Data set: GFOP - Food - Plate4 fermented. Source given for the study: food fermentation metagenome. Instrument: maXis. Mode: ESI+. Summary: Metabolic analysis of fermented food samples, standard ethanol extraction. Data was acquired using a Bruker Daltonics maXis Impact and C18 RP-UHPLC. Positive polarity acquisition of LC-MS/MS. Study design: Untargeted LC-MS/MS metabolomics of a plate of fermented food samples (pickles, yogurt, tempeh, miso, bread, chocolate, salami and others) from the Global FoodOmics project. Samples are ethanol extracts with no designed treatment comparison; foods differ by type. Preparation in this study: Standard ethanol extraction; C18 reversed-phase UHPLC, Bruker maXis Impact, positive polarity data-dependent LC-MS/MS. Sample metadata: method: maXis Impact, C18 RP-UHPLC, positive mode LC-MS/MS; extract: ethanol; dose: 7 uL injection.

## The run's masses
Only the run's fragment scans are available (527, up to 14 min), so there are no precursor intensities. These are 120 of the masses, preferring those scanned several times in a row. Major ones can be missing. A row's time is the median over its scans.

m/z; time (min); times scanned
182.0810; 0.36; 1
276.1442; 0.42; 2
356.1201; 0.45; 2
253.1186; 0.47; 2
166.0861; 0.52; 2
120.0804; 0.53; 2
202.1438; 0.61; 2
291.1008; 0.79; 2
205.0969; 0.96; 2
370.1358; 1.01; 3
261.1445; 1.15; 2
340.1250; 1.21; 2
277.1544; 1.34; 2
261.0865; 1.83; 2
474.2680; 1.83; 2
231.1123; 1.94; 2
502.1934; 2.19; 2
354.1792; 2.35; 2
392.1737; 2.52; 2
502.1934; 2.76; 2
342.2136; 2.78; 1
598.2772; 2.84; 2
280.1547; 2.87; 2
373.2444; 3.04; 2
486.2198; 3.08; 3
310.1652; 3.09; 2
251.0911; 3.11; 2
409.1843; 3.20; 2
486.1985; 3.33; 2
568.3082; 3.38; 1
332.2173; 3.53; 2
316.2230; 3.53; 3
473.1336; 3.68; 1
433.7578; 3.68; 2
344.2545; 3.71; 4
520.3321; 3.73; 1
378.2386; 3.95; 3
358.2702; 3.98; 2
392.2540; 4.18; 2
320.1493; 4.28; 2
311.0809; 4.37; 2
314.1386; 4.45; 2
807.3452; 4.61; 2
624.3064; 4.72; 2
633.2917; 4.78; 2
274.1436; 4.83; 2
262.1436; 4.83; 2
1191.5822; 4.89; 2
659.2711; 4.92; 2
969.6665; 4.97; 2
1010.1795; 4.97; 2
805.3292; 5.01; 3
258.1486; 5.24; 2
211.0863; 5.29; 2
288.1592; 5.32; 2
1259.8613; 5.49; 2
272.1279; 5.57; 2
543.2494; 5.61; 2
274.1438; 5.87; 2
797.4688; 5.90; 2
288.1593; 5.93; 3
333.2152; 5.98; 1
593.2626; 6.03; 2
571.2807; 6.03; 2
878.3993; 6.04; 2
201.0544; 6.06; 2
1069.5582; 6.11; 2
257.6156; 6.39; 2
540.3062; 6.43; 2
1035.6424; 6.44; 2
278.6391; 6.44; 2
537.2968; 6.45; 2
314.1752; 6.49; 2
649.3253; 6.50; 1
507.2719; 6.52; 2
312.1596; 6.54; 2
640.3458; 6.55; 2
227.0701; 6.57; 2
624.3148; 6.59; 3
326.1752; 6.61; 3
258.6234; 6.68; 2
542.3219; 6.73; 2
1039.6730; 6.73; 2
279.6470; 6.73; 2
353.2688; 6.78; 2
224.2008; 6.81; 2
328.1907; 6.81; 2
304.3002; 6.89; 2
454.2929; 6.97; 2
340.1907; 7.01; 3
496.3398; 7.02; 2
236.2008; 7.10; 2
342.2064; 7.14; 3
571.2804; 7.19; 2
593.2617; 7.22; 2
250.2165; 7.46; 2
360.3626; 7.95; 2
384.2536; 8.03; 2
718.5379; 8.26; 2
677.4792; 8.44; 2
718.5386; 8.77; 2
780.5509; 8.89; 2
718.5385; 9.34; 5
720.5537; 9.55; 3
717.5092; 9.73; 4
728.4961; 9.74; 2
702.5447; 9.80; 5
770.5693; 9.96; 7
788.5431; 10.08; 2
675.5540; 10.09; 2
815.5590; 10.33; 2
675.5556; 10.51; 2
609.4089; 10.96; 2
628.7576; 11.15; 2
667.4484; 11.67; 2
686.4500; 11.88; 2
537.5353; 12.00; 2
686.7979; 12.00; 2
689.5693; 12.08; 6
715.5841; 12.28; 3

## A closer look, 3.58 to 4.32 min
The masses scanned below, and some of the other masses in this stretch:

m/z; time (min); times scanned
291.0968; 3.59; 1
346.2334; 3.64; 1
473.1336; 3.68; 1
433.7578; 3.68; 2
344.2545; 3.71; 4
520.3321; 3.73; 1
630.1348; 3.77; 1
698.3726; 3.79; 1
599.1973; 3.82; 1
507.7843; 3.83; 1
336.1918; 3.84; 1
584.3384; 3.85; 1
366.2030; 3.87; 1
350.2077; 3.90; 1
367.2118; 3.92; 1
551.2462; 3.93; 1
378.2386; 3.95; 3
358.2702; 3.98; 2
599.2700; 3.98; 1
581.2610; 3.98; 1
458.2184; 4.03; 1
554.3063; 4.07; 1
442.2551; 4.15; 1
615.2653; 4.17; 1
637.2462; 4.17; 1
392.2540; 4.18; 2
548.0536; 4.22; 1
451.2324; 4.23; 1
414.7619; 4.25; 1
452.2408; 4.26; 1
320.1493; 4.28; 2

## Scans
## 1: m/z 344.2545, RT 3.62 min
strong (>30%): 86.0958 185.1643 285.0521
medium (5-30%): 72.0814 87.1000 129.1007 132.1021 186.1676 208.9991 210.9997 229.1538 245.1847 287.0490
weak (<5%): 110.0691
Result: Likely formula C17H33N3O4 ([M+H]+, ion C17H34N3O4+). A better scan would help confirm this. Estimated probability 0.92.
Peak formulas, by exact mass:
  72.0814: C4H10N+
  86.0958: C5H12N+
  132.1021: C6H14NO2+
  185.1643: C10H21N2O+
  229.1538: C11H21N2O3+
  245.1847: C12H25N2O3+

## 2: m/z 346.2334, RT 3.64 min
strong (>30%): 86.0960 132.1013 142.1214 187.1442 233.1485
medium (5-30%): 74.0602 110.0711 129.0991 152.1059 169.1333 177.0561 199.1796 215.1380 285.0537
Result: [M+H]+ of C16H31N3O5; a weak lead is Thr-Leu-Ile, CCC(C)C(NC(=O)C(CC(C)C)NC(=O)C(N)C(C)O)C(=O)O or something close to it. Estimated probability 0.52. Likely class: Polypeptides.
Peak formulas, by exact mass:
  74.0602: C3H8NO+
  86.0960: C5H12N+
  110.0711: C5H8N3+
  132.1013: C6H14NO2+
  142.1214: C8H16NO+
  152.1059: C9H14NO+
  169.1333: C9H17N2O+
  187.1442: C9H19N2O2+
  199.1796: C11H23N2O+
  215.1380: C10H19N2O3+
  233.1485: C10H21N2O4+

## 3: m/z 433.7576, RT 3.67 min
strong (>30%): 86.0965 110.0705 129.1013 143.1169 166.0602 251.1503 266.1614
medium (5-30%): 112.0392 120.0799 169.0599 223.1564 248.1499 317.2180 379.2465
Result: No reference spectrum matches. No formula scored well. Small ions: 169.0599 C7H9N2O3+, 120.0799 C8H10N+, 112.0392 C5H6NO2+, 110.0705 C5H8N3+, 86.0965 C5H12N+. Commonly read as 120.0799 (phenylalanine immonium), 110.0705 (histidine immonium), 86.0965 (leucine or isoleucine immonium), though other structures fit.

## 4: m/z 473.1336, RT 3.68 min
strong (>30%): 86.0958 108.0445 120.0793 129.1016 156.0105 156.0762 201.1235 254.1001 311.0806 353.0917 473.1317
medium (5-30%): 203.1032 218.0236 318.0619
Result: Likely formula C18H24N4O9S ([M+H]+, ion C18H25N4O9S+). Estimated probability 0.86.
Peak formulas, by exact mass:
  86.0958: C5H12N+
  108.0445: C6H6NO+
  129.1016: C6H13N2O+
  156.0105: C6H6NO2S+
  156.0762: C6H10N3O2+
  201.1235: C9H17N2O3+
  254.1001: C10H14N4O4+•
  311.0806: C12H15N4O4S+
  473.1317: C18H25N4O9S+ (precursor)

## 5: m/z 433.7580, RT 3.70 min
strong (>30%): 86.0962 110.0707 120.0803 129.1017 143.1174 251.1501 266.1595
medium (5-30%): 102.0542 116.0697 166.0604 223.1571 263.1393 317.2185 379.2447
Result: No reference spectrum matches. No formula scored well. Small ions: 143.1174 C7H15N2O+, 129.1017 C6H13N2O+, 120.0803 C8H10N+, 116.0697 C5H10NO2+, 110.0707 C5H8N3+, 102.0542 C4H8NO2+, 86.0962 C5H12N+. Commonly read as 120.0803 (phenylalanine immonium), 110.0707 (histidine immonium), 86.0962 (leucine or isoleucine immonium), though other structures fit.

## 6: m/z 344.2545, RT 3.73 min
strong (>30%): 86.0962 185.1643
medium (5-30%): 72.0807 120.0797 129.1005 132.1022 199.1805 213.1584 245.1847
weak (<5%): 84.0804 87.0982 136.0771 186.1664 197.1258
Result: [M+H]+ of C17H33N3O4; a weak lead is Val-Leu-Ile, CCC(C)C(NC(=O)C(CC(C)C)NC(=O)C(N)C(C)C)C(=O)O or something close to it. Estimated probability 0.50. Likely class: Polypeptides.
Peak formulas, by exact mass:
  72.0807: C4H10N+
  84.0804: C5H10N+
  86.0962: C5H12N+
  120.0797: C8H10N+
  132.1022: C6H14NO2+
  185.1643: C10H21N2O+
  199.1805: C11H23N2O+
  213.1584: C11H21N2O2+
  245.1847: C12H25N2O3+

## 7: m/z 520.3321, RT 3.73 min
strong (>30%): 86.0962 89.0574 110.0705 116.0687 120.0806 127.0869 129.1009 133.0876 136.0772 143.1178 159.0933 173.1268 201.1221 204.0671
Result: The ion is C22H50NO12+. A better scan would help confirm this. Much of the strong signal is not assigned to this ion.

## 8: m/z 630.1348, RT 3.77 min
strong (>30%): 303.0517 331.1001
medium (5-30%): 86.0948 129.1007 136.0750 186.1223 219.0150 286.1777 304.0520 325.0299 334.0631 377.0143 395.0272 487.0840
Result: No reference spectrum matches. No formula scored well. Small ions: 136.0750 C8H10NO+. Commonly read as 136.0750 (tyrosine immonium), though other structures fit.

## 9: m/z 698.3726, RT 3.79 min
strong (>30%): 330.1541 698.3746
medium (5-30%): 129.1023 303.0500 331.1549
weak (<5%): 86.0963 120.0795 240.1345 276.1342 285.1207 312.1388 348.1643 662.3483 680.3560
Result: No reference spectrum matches. No formula scored well. Small ions: 129.1023 C6H13N2O+, 86.0963 C5H12N+.

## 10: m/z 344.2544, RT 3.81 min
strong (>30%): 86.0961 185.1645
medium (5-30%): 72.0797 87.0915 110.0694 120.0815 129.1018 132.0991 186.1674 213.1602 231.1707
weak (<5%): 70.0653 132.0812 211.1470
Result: Likely formula C17H33N3O4 ([M+H]+, ion C17H34N3O4+). Estimated probability 0.97. Likely class: Polypeptides.
Peak formulas, by exact mass:
  72.0797: C4H10N+
  86.0961: C5H12N+
  87.0915: C4H11N2+
  129.1018: C6H13N2O+
  132.0812: C9H10N+
  185.1645: C10H21N2O+
  211.1470: C16H19+
Ranked candidates for C17H33N3O4 [M+H]+:
  Val-Ile-Ile, CCC(C)C(NC(=O)C(NC(=O)C(N)C(C)C)C(C)CC)C(=O)O 0.06
  Val-Ile-Leu, CCC(C)C(NC(=O)C(N)C(C)C)C(=O)NC(CC(C)C)C(=O)O 0.04
  Val-Leu-Ile, CCC(C)C(NC(=O)C(CC(C)C)NC(=O)C(N)C(C)C)C(=O)O 0.03
  none of these 0.87

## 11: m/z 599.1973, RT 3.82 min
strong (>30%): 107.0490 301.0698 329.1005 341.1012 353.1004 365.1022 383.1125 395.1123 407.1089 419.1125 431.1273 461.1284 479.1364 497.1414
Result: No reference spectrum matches. No formula scored well. Small ions: 107.0490 C7H7O+.

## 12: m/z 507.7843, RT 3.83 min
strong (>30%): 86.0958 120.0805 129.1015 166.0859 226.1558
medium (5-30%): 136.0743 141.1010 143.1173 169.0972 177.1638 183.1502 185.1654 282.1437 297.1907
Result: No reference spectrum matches. No formula scored well. Small ions: 143.1173 C7H15N2O+, 120.0805 C8H10N+, 86.0958 C5H12N+. Commonly read as 120.0805 (phenylalanine immonium), 86.0958 (leucine or isoleucine immonium), though other structures fit.

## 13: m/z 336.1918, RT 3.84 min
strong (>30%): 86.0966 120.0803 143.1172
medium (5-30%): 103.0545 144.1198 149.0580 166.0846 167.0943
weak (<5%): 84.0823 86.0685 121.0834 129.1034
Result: [M+H]+ of C17H25N3O4; a weak lead is Gly-Leu-Phe, CC(C)CC(NC(=O)CN)C(=O)NC(Cc1ccccc1)C(=O)O or something close to it. Estimated probability 0.52.
Peak formulas, by exact mass:
  86.0966: C5H12N+
  103.0545: C8H7+
  120.0803: C8H10N+
  143.1172: C7H15N2O+
Ranked candidates for C17H25N3O4 [M+H]+:
  Gly-Leu-Phe, CC(C)CC(NC(=O)CN)C(=O)NC(Cc1ccccc1)C(=O)O 0.20
  Leu-Gly-Phe, CC(C)CC(N)C(=O)NCC(=O)NC(Cc1ccccc1)C(=O)O 0.06
  Gly-Ile-Phe, CCC(C)C(NC(=O)CN)C(=O)NC(Cc1ccccc1)C(=O)O 0.06
  Gly-Phe-Leu, CC(C)CC(NC(=O)C(Cc1ccccc1)NC(=O)CN)C(=O)O 0.03
  none of these 0.65

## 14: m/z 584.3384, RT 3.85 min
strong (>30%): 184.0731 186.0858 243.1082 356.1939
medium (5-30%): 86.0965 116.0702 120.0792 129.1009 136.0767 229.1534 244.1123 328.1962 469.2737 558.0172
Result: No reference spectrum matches. No formula scored well. Small ions: 116.0702 C5H10NO2+, 86.0965 C5H12N+.

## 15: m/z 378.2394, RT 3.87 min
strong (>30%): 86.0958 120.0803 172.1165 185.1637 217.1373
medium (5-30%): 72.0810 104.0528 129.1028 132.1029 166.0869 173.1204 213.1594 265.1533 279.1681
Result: Likely formula C20H31N3O4 ([M+H]+, ion C20H32N3O4+). Estimated probability 0.94. Likely class: Polypeptides.
Peak formulas, by exact mass:
  72.0810: C4H10N+
  86.0958: C5H12N+
  120.0803: C8H10N+
  185.1637: C10H21N2O+
  213.1594: C11H21N2O2+
  265.1533: C14H21N2O3+
Ranked candidates for C20H31N3O4 [M+H]+:
  Val-Leu-Phe, CC(C)CC(NC(=O)C(N)C(C)C)C(=O)NC(Cc1ccccc1)C(=O)O 0.19
  Val-Ile-Phe, CCC(C)C(NC(=O)C(N)C(C)C)C(=O)NC(Cc1ccccc1)C(=O)O 0.08
  none of these 0.73

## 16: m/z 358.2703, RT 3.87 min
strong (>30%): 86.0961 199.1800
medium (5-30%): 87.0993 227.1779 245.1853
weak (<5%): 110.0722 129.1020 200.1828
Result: Likely formula C18H35N3O4 ([M+H]+, ion C18H36N3O4+). Estimated probability 0.97.
Peak formulas, by exact mass:
  86.0961: C5H12N+
  129.1020: C6H13N2O+
  199.1800: C11H23N2O+
  227.1779: C17H23+
  245.1853: C12H25N2O3+
Ranked candidates for C18H35N3O4 [M+H]+:
  Leu-leu-leu, CC(C)CC(N)C(=O)NC(CC(C)C)C(=O)NC(CC(C)C)C(=O)O 0.15
  Ile-Ile-Ile, CCC(C)C(N)C(=O)NC(C(=O)NC(C(=O)O)C(C)CC)C(C)CC 0.04
  none of these 0.81

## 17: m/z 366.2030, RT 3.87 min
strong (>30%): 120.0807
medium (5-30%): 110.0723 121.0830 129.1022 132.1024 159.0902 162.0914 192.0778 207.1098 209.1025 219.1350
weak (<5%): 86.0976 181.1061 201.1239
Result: [M+H]+ of C18H27N3O5; a weak lead is Phe-Ser-Ile, CCC(C)C(NC(=O)C(CO)NC(=O)C(N)Cc1ccccc1)C(=O)O or something close to it. Estimated probability 0.51.
Peak formulas, by exact mass:
  120.0807: C8H10N+
  129.1022: C6H13N2O+
  132.1024: C6H14NO2+
  159.0902: C10H11N2+
  162.0914: C10H12NO+
  181.1061: C7H17O5+
  219.1350: C12H17N3O+•
Ranked candidates for C18H27N3O5 [M+H]+:
  Phe-Ser-Ile, CCC(C)C(NC(=O)C(CO)NC(=O)C(N)Cc1ccccc1)C(=O)O 0.29
  Phe-Ser-Leu, CC(C)CC(NC(=O)C(CO)NC(=O)C(N)Cc1ccccc1)C(=O)O 0.09
  Ser-Phe-Leu, CC(C)CC(NC(=O)C(Cc1ccccc1)NC(=O)C(N)CO)C(=O)O 0.09
  Ser-Phe-Ile, CCC(C)C(NC(=O)C(Cc1ccccc1)NC(=O)C(N)CO)C(=O)O 0.05
  Phe-Leu-Ser, CC(C)CC(NC(=O)C(N)Cc1ccccc1)C(=O)NC(CO)C(=O)O 0.05
  none of these 0.43

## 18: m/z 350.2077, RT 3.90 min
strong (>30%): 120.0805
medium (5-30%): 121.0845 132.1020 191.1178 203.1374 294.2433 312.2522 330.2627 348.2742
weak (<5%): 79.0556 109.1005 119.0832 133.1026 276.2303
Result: Likely formula C18H27N3O4 ([M+H]+, ion C18H28N3O4+). Estimated probability 0.92.
Peak formulas, by exact mass:
  109.1005: C8H13+
  120.0805: C8H10N+
  132.1020: C6H14NO2+
  191.1178: C11H15N2O+
  203.1374: C9H19N2O3+
Ranked candidates for C18H27N3O4 [M+H]+:
  Phe-Ala-Ile, CCC(C)C(NC(=O)C(C)NC(=O)C(N)Cc1ccccc1)C(=O)O 0.28
  Ala-Phe-Leu, CC(C)CC(NC(=O)C(Cc1ccccc1)NC(=O)C(C)N)C(=O)O 0.09
  Ala-Phe-Ile, CCC(C)C(NC(=O)C(Cc1ccccc1)NC(=O)C(C)N)C(=O)O 0.06
  Phe-Leu-Ala, CC(C)CC(NC(=O)C(N)Cc1ccccc1)C(=O)NC(C)C(=O)O 0.05
  Phe-Ile-Ala, CCC(C)C(NC(=O)C(N)Cc1ccccc1)C(=O)NC(C)C(=O)O 0.05
  none of these 0.47

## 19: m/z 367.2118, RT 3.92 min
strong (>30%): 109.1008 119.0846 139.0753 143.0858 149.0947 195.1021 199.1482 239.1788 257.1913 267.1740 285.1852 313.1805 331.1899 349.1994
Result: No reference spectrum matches. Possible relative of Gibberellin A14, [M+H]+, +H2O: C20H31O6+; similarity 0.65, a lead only. Candidate ion formulas, none certain: C20H31O6+, score 0.89. Top candidate: [M+H]+ of C20H30O6. Assuming C20H31O6+: fragment formulas: 349.1994 C20H29O5+, 331.1899 C20H27O4+, 285.1852 C19H25O2+, 267.1740 C19H23O+, 239.1788 C18H23+, 199.1482 C15H19+, 149.0947 C10H13O+, 143.0858 C11H11+, 139.0753 C8H11O2+, 119.0846 C9H11+, 109.1008 C8H13+. Precursor loses H2O to 349.1994, 2 H2O to 331.1899.

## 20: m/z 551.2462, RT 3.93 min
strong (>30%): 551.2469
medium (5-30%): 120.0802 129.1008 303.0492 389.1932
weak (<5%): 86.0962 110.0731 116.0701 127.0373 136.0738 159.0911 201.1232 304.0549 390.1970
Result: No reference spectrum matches. No formula scored well. Precursor loses C6H10O5 to 389.1932. Small ions: 159.0911 C10H11N2+, 120.0802 C8H10N+, 116.0701 C5H10NO2+, 86.0962 C5H12N+. Commonly read as 159.0911 (tryptophan immonium), 120.0802 (phenylalanine immonium), 86.0962 (leucine or isoleucine immonium), though other structures fit.

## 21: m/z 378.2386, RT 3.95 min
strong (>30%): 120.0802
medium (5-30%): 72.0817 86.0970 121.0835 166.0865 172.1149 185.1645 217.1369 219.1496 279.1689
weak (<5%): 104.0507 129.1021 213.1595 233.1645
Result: Likely formula C20H31N3O4 ([M+H]+, ion C20H32N3O4+). Estimated probability 0.94. Likely class: Polypeptides.
Peak formulas, by exact mass:
  86.0970: C5H12N+
  120.0802: C8H10N+
  129.1021: C6H13N2O+
  166.0865: C9H12NO2+
  185.1645: C10H21N2O+
  213.1595: C11H21N2O2+
  279.1689: C15H23N2O3+
Ranked candidates for C20H31N3O4 [M+H]+:
  Val-Leu-Phe, CC(C)CC(NC(=O)C(N)C(C)C)C(=O)NC(Cc1ccccc1)C(=O)O 0.19
  Val-Ile-Phe, CCC(C)C(NC(=O)C(N)C(C)C)C(=O)NC(Cc1ccccc1)C(=O)O 0.08
  none of these 0.73

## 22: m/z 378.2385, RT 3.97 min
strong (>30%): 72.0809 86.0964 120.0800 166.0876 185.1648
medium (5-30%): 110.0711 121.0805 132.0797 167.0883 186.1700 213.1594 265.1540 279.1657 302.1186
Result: Likely formula C20H31N3O4 ([M+H]+, ion C20H32N3O4+). Estimated probability 0.98. Likely class: Polypeptides.
Peak formulas, by exact mass:
  72.0809: C4H10N+
  86.0964: C5H12N+
  110.0711: C5H8N3+
  120.0800: C8H10N+
  132.0797: C9H10N+
  185.1648: C10H21N2O+
  213.1594: C11H21N2O2+
  265.1540: C14H21N2O3+
Ranked candidates for C20H31N3O4 [M+H]+:
  Val-Leu-Phe, CC(C)CC(NC(=O)C(N)C(C)C)C(=O)NC(Cc1ccccc1)C(=O)O 0.19
  Val-Ile-Phe, CCC(C)C(NC(=O)C(N)C(C)C)C(=O)NC(Cc1ccccc1)C(=O)O 0.08
  none of these 0.73

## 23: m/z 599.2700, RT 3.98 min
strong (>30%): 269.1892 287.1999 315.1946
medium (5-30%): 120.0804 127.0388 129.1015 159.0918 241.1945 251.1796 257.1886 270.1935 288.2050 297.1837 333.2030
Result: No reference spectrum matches. No formula scored well. Small ions: 159.0918 C10H11N2+, 127.0388 C6H7O3+, 120.0804 C8H10N+.

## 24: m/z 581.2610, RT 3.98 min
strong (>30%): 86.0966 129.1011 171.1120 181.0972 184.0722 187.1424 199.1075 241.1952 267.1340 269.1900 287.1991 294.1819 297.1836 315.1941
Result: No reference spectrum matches. No formula scored well. Small ions: 86.0966 C5H12N+.

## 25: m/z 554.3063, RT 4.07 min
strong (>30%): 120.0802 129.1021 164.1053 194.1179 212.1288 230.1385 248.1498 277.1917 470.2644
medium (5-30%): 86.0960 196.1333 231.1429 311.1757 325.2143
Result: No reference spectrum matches. No formula scored well. Small ions: 129.1021 C6H13N2O+, 120.0802 C8H10N+, 86.0960 C5H12N+. Commonly read as 120.0802 (phenylalanine immonium), 86.0960 (leucine or isoleucine immonium), though other structures fit.

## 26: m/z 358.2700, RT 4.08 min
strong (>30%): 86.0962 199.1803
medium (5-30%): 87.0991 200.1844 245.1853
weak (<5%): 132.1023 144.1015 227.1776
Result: Likely formula C18H35N3O4 ([M+H]+, ion C18H36N3O4+). Estimated probability 0.98.
Peak formulas, by exact mass:
  86.0962: C5H12N+
  132.1023: C6H14NO2+
  144.1015: C7H14NO2+
  199.1803: C11H23N2O+
  245.1853: C12H25N2O3+
Ranked candidates for C18H35N3O4 [M+H]+:
  Leu-leu-leu, CC(C)CC(N)C(=O)NC(CC(C)C)C(=O)NC(CC(C)C)C(=O)O 0.15
  Ile-Ile-Ile, CCC(C)C(N)C(=O)NC(C(=O)NC(C(=O)O)C(C)CC)C(C)CC 0.04
  none of these 0.81

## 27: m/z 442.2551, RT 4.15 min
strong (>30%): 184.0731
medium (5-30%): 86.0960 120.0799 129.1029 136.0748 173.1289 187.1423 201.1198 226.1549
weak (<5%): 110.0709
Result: Tentatively the lipid LPC 11:0;O (C19H40NO8P, [M+H]+). Estimated probability 0.57.
Peak formulas, by exact mass:
  86.0960: C5H12N+
  120.0799: C8H10N+
  136.0748: C8H10NO+
  184.0731: C5H15NO4P+
  226.1549: C9H25NO3P+

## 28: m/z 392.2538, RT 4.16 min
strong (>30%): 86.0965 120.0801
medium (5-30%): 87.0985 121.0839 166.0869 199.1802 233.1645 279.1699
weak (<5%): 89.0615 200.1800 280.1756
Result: Likely formula C21H33N3O4 ([M+H]+, ion C21H34N3O4+). Estimated probability 0.96. Likely class: Polypeptides.
Peak formulas, by exact mass:
  86.0965: C5H12N+
  120.0801: C8H10N+
  199.1802: C11H23N2O+
  233.1645: C14H21N2O+
  279.1699: C15H23N2O3+
Ranked candidates for C21H33N3O4 [M+H]+:
  Leu-Leu-Phe, CC(C)CC(N)C(=O)NC(CC(C)C)C(=O)NC(Cc1ccccc1)C(=O)O 0.14
  Ile-Leu-Phe, CCC(C)C(N)C(=O)NC(CC(C)C)C(=O)NC(Cc1ccccc1)C(=O)O 0.05
  Ile-Ile-Phe, CCC(C)C(N)C(=O)NC(C(=O)NC(Cc1ccccc1)C(=O)O)C(C)CC 0.04
  Leu-Ile-Phe, CCC(C)C(NC(=O)C(N)CC(C)C)C(=O)NC(Cc1ccccc1)C(=O)O 0.03
  none of these 0.74

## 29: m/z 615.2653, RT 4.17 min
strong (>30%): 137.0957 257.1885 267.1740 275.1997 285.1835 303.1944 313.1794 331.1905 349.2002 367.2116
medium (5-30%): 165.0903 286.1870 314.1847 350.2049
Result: Likely formula C29H42O14 ([M+H]+, ion C29H43O14+). Estimated probability 0.79.
Peak formulas, by exact mass:
  137.0957: C9H13O+
  165.0903: C10H13O2+
  257.1885: C18H25O+
  267.1740: C19H23O+
  275.1997: C18H27O2+
  285.1835: C19H25O2+
  303.1944: C19H27O3+
  313.1794: C20H25O3+
  331.1905: C20H27O4+
  349.2002: C20H29O5+
  367.2116: C20H31O6+

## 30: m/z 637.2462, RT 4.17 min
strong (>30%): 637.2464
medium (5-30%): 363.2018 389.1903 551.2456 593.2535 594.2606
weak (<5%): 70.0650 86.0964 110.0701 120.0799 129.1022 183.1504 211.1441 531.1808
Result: Elutes with scan 29, and the two masses fit one molecule, C29H42O14, as [M+H]+ there and [M+Na]+ here. Without that clue: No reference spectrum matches. No formula scored well. Precursor loses CO2 to 593.2535, C3H2O3 to 551.2456. Small ions: 129.1022 C6H13N2O+, 120.0799 C8H10N+, 86.0964 C5H12N+, 70.0650 C4H8N+. Commonly read as 120.0799 (phenylalanine immonium), 86.0964 (leucine or isoleucine immonium), 70.0650 (proline immonium), though other structures fit.

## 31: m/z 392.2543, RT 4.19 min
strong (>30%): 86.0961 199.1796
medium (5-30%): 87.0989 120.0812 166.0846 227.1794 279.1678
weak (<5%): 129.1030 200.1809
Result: [M+H]+ of C21H33N3O4; a weak lead is Leu-Leu-Phe, CC(C)CC(N)C(=O)NC(CC(C)C)C(=O)NC(Cc1ccccc1)C(=O)O or something close to it. Estimated probability 0.52. Likely class: Polypeptides.
Peak formulas, by exact mass:
  86.0961: C5H12N+
  120.0812: C8H10N+
  199.1796: C11H23N2O+
  227.1794: C17H23+
Ranked candidates for C21H33N3O4 [M+H]+:
  Leu-Leu-Phe, CC(C)CC(N)C(=O)NC(CC(C)C)C(=O)NC(Cc1ccccc1)C(=O)O 0.21
  Ile-Leu-Phe, CCC(C)C(N)C(=O)NC(CC(C)C)C(=O)NC(Cc1ccccc1)C(=O)O 0.05
  Leu-Ile-Phe, CCC(C)C(NC(=O)C(N)CC(C)C)C(=O)NC(Cc1ccccc1)C(=O)O 0.05
  Ile-Ile-Phe, CCC(C)C(N)C(=O)NC(C(=O)NC(Cc1ccccc1)C(=O)O)C(C)CC 0.04
  none of these 0.65

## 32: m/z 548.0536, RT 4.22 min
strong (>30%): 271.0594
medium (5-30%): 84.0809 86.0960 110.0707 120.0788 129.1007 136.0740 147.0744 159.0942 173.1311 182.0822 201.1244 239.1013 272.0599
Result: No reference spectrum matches. No formula scored well. Small ions: 110.0707 C5H8N3+, 86.0960 C5H12N+, 84.0809 C5H10N+. Commonly read as 86.0960 (leucine or isoleucine immonium), though other structures fit.

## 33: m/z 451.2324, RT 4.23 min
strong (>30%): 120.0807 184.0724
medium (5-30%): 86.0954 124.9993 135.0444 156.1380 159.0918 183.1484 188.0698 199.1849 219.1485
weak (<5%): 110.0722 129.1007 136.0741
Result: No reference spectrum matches. No formula scored well. Small ions: 159.0918 C10H11N2+, 156.1380 C9H18NO+, 120.0807 C8H10N+. Commonly read as 120.0807 (phenylalanine immonium), though other structures fit.

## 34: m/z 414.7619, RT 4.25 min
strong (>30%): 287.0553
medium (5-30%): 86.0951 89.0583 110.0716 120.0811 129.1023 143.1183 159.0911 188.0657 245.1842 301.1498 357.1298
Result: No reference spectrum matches. No formula scored well. Small ions: 159.0911 C10H11N2+, 129.1023 C6H13N2O+.

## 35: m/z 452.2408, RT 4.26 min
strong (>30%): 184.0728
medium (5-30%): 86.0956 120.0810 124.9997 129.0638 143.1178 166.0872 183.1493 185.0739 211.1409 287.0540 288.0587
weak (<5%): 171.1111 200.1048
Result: Tentatively the lipid PC 12:1 (C20H38NO8P, [M+H]+). Estimated probability 0.75.
Peak formulas, by exact mass:
  86.0956: C5H12N+
  120.0810: C8H10N+
  124.9997: C2H6O4P+
  184.0728: C5H15NO4P+
  200.1048: C6H19NO4P+

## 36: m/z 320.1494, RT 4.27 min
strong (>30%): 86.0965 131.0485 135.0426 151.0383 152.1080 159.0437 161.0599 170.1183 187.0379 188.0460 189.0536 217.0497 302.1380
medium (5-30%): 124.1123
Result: Tentatively O=C(C=CC(O)C(O)c1ccc2c(c1)OCO2)N1CCCCC1 (C17H21NO5, [M+H]+). Estimated probability 0.56. Likely class: Benzodioxoles.
Peak formulas, by exact mass:
  86.0965: C5H12N+
  124.1123: C8H14N+
  131.0485: C9H7O+
  151.0383: C8H7O3+
  159.0437: C10H7O2+
  161.0599: C10H9O2+
  187.0379: C11H7O3+
  188.0460: C11H8O3+•
  189.0536: C11H9O3+
  217.0497: C12H9O4+
  302.1380: C17H20NO4+
Ranked candidates for C17H21NO5 [M+H]+:
  O=C(C=CC(O)C(O)c1ccc2c(c1)OCO2)N1CCCCC1 0.56
  O=C(C(O)C(O)C=Cc1ccc2c(c1)OCO2)N1CCCCC1 0.08
  none of these 0.36

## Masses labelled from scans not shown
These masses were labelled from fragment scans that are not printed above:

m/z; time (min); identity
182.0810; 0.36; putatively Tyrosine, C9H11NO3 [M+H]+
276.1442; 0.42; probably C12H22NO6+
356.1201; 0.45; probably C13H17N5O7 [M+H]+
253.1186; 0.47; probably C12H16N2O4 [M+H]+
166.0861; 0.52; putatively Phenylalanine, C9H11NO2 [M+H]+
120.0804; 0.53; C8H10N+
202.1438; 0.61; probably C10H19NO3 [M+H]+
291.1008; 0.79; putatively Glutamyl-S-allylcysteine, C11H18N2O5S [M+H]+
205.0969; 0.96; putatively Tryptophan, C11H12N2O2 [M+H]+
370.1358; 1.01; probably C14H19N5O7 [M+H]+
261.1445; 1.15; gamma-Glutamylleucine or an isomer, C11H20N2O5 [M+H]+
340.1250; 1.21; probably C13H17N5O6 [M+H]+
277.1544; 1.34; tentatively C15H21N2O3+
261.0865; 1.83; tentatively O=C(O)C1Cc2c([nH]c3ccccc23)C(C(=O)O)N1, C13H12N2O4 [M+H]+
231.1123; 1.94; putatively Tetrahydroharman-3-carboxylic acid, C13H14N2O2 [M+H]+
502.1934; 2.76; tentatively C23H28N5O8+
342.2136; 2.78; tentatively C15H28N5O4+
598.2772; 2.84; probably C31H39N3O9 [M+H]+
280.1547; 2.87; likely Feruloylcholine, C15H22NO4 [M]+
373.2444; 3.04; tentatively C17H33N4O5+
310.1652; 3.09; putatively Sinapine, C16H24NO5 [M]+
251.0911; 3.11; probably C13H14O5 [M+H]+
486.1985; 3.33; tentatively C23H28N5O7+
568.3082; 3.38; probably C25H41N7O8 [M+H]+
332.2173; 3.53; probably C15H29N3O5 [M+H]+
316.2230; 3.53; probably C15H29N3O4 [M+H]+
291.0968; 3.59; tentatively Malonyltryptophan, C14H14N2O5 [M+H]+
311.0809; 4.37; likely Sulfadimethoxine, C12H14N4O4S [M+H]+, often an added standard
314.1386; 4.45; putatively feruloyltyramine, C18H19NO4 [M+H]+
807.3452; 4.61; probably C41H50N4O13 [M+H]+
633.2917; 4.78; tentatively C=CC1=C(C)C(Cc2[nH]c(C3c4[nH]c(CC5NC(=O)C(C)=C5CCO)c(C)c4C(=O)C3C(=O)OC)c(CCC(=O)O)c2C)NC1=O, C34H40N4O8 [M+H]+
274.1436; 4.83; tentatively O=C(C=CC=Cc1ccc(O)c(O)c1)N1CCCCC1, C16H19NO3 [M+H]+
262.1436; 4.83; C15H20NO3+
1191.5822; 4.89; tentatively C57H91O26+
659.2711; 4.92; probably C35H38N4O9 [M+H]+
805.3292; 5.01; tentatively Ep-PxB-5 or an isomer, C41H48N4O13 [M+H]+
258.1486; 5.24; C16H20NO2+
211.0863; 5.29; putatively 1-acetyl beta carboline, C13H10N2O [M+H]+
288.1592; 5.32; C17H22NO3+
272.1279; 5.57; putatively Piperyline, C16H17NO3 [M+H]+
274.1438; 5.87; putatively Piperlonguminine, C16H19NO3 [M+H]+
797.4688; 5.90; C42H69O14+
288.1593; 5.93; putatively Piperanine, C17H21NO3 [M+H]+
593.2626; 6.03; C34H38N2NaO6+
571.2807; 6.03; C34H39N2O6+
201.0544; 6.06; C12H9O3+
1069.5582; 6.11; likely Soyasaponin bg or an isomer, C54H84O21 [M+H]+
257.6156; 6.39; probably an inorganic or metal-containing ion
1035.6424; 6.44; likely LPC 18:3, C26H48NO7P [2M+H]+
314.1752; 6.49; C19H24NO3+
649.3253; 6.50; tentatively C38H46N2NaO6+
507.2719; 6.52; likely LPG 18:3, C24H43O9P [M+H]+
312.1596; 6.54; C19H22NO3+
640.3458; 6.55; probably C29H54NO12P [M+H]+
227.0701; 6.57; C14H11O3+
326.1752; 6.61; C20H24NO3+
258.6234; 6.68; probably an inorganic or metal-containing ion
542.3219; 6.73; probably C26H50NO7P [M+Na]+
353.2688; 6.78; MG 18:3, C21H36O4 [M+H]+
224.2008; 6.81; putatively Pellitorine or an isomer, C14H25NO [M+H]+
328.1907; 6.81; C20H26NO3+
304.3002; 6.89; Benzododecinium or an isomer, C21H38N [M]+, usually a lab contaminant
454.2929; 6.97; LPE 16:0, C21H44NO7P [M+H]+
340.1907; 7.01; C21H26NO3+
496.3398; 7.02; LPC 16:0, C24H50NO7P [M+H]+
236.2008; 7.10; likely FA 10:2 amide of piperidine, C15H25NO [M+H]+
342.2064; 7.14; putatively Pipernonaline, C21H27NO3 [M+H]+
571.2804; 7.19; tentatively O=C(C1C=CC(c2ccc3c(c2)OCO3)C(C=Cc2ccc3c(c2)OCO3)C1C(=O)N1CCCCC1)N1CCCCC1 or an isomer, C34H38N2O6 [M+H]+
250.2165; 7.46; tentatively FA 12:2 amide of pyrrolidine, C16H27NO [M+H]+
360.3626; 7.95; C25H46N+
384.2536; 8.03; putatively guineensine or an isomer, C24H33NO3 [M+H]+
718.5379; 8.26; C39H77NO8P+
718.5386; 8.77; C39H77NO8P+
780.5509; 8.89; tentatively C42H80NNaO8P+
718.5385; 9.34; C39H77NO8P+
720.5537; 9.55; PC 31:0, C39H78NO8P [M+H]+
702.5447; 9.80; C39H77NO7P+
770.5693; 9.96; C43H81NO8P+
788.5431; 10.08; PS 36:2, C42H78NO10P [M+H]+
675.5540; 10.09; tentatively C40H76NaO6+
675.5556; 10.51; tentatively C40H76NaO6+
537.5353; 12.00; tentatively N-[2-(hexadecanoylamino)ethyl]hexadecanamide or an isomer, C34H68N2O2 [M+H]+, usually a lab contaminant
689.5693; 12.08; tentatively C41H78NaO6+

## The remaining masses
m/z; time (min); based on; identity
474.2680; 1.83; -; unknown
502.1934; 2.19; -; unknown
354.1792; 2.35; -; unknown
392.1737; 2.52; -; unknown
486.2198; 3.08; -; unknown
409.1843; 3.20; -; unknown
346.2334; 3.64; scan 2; tentatively Thr-Leu-Ile or an isomer, C16H31N3O5 [M+H]+
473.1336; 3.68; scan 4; probably C18H24N4O9S [M+H]+
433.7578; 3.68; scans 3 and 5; unknown
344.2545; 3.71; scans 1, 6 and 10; tentatively Val-Leu-Ile or an isomer, C17H33N3O4 [M+H]+
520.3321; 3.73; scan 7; probably C22H50NO12+ (the spectrum may be mixed)
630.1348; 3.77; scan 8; unknown
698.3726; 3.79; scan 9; unknown
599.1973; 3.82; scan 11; unknown
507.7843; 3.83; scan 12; unknown
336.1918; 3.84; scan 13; tentatively Gly-Leu-Phe or an isomer, C17H25N3O4 [M+H]+
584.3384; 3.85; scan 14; unknown
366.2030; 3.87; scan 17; tentatively Phe-Ser-Ile or an isomer, C18H27N3O5 [M+H]+
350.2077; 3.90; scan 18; probably C18H27N3O4 [M+H]+
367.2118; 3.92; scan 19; unknown
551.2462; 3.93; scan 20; unknown
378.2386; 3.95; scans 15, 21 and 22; probably C20H31N3O4 [M+H]+
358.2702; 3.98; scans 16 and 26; probably C18H35N3O4 [M+H]+
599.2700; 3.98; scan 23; unknown
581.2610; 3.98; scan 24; unknown
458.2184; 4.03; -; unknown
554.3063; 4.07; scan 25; unknown
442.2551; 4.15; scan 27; tentatively LPC 11:0;O, C19H40NO8P [M+H]+
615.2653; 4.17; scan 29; probably C29H42O14 [M+H]+
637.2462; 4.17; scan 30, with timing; probably [M+Na]+ of the molecule that gives 615.2653 (C29H42O14)
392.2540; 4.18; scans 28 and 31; tentatively Leu-Leu-Phe or an isomer, C21H33N3O4 [M+H]+
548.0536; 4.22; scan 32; unknown
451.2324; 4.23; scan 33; unknown
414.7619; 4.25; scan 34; unknown
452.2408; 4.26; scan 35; tentatively PC 12:1, C20H38NO8P [M+H]+
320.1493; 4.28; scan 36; tentatively O=C(C=CC(O)C(O)c1ccc2c(c1)OCO2)N1CCCCC1, C17H21NO5 [M+H]+
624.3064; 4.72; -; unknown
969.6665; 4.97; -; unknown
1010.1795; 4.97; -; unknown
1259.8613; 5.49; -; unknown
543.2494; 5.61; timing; probably [2M+H]+ of the molecule that gives 272.1279 (putatively Piperyline)
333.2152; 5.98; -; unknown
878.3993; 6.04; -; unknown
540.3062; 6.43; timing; probably [M+Na]+ of the molecule that gives 1035.6424 (likely LPC 18:3)
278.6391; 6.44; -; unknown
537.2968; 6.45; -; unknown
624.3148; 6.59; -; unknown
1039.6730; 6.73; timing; probably [2M+H]+ of the molecule that gives 542.3219 (C26H50NO7P)
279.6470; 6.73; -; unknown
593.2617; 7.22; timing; probably [M+Na]+ of the molecule that gives 571.2804 (C34H38N2O6)
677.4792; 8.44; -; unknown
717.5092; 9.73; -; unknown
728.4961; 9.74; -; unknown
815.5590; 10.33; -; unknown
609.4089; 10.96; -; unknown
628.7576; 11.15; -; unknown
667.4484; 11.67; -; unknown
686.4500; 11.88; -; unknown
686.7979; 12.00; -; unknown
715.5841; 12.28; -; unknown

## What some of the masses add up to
- At 4.17 min, 2 masses probably come from one molecule, C29H42O14: 615.2653 [M+H]+ and 637.2462 [M+Na]+.
- At 5.57 min, 2 masses probably come from one molecule, putatively Piperyline (C16H17NO3): 272.1279 [M+H]+ and 543.2494 [2M+H]+.
- At 6.44 min, 2 masses probably come from one molecule, likely LPC 18:3 (C26H48NO7P): 1035.6424 [2M+H]+ and 540.3062 [M+Na]+.
- At 6.73 min, 2 masses probably come from one molecule, C26H50NO7P: 542.3219 [M+Na]+ and 1039.6730 [2M+H]+.
- At 7.19 min, 2 masses probably come from one molecule, tentatively O=C(C1C=CC(c2ccc3c(c2)OCO3)C(C=Cc2ccc3c(c2)OCO3)C1C(=O)N1CCCCC1)N1CCCCC1 or an isomer (C34H38N2O6): 571.2804 [M+H]+ and 593.2617 [M+Na]+.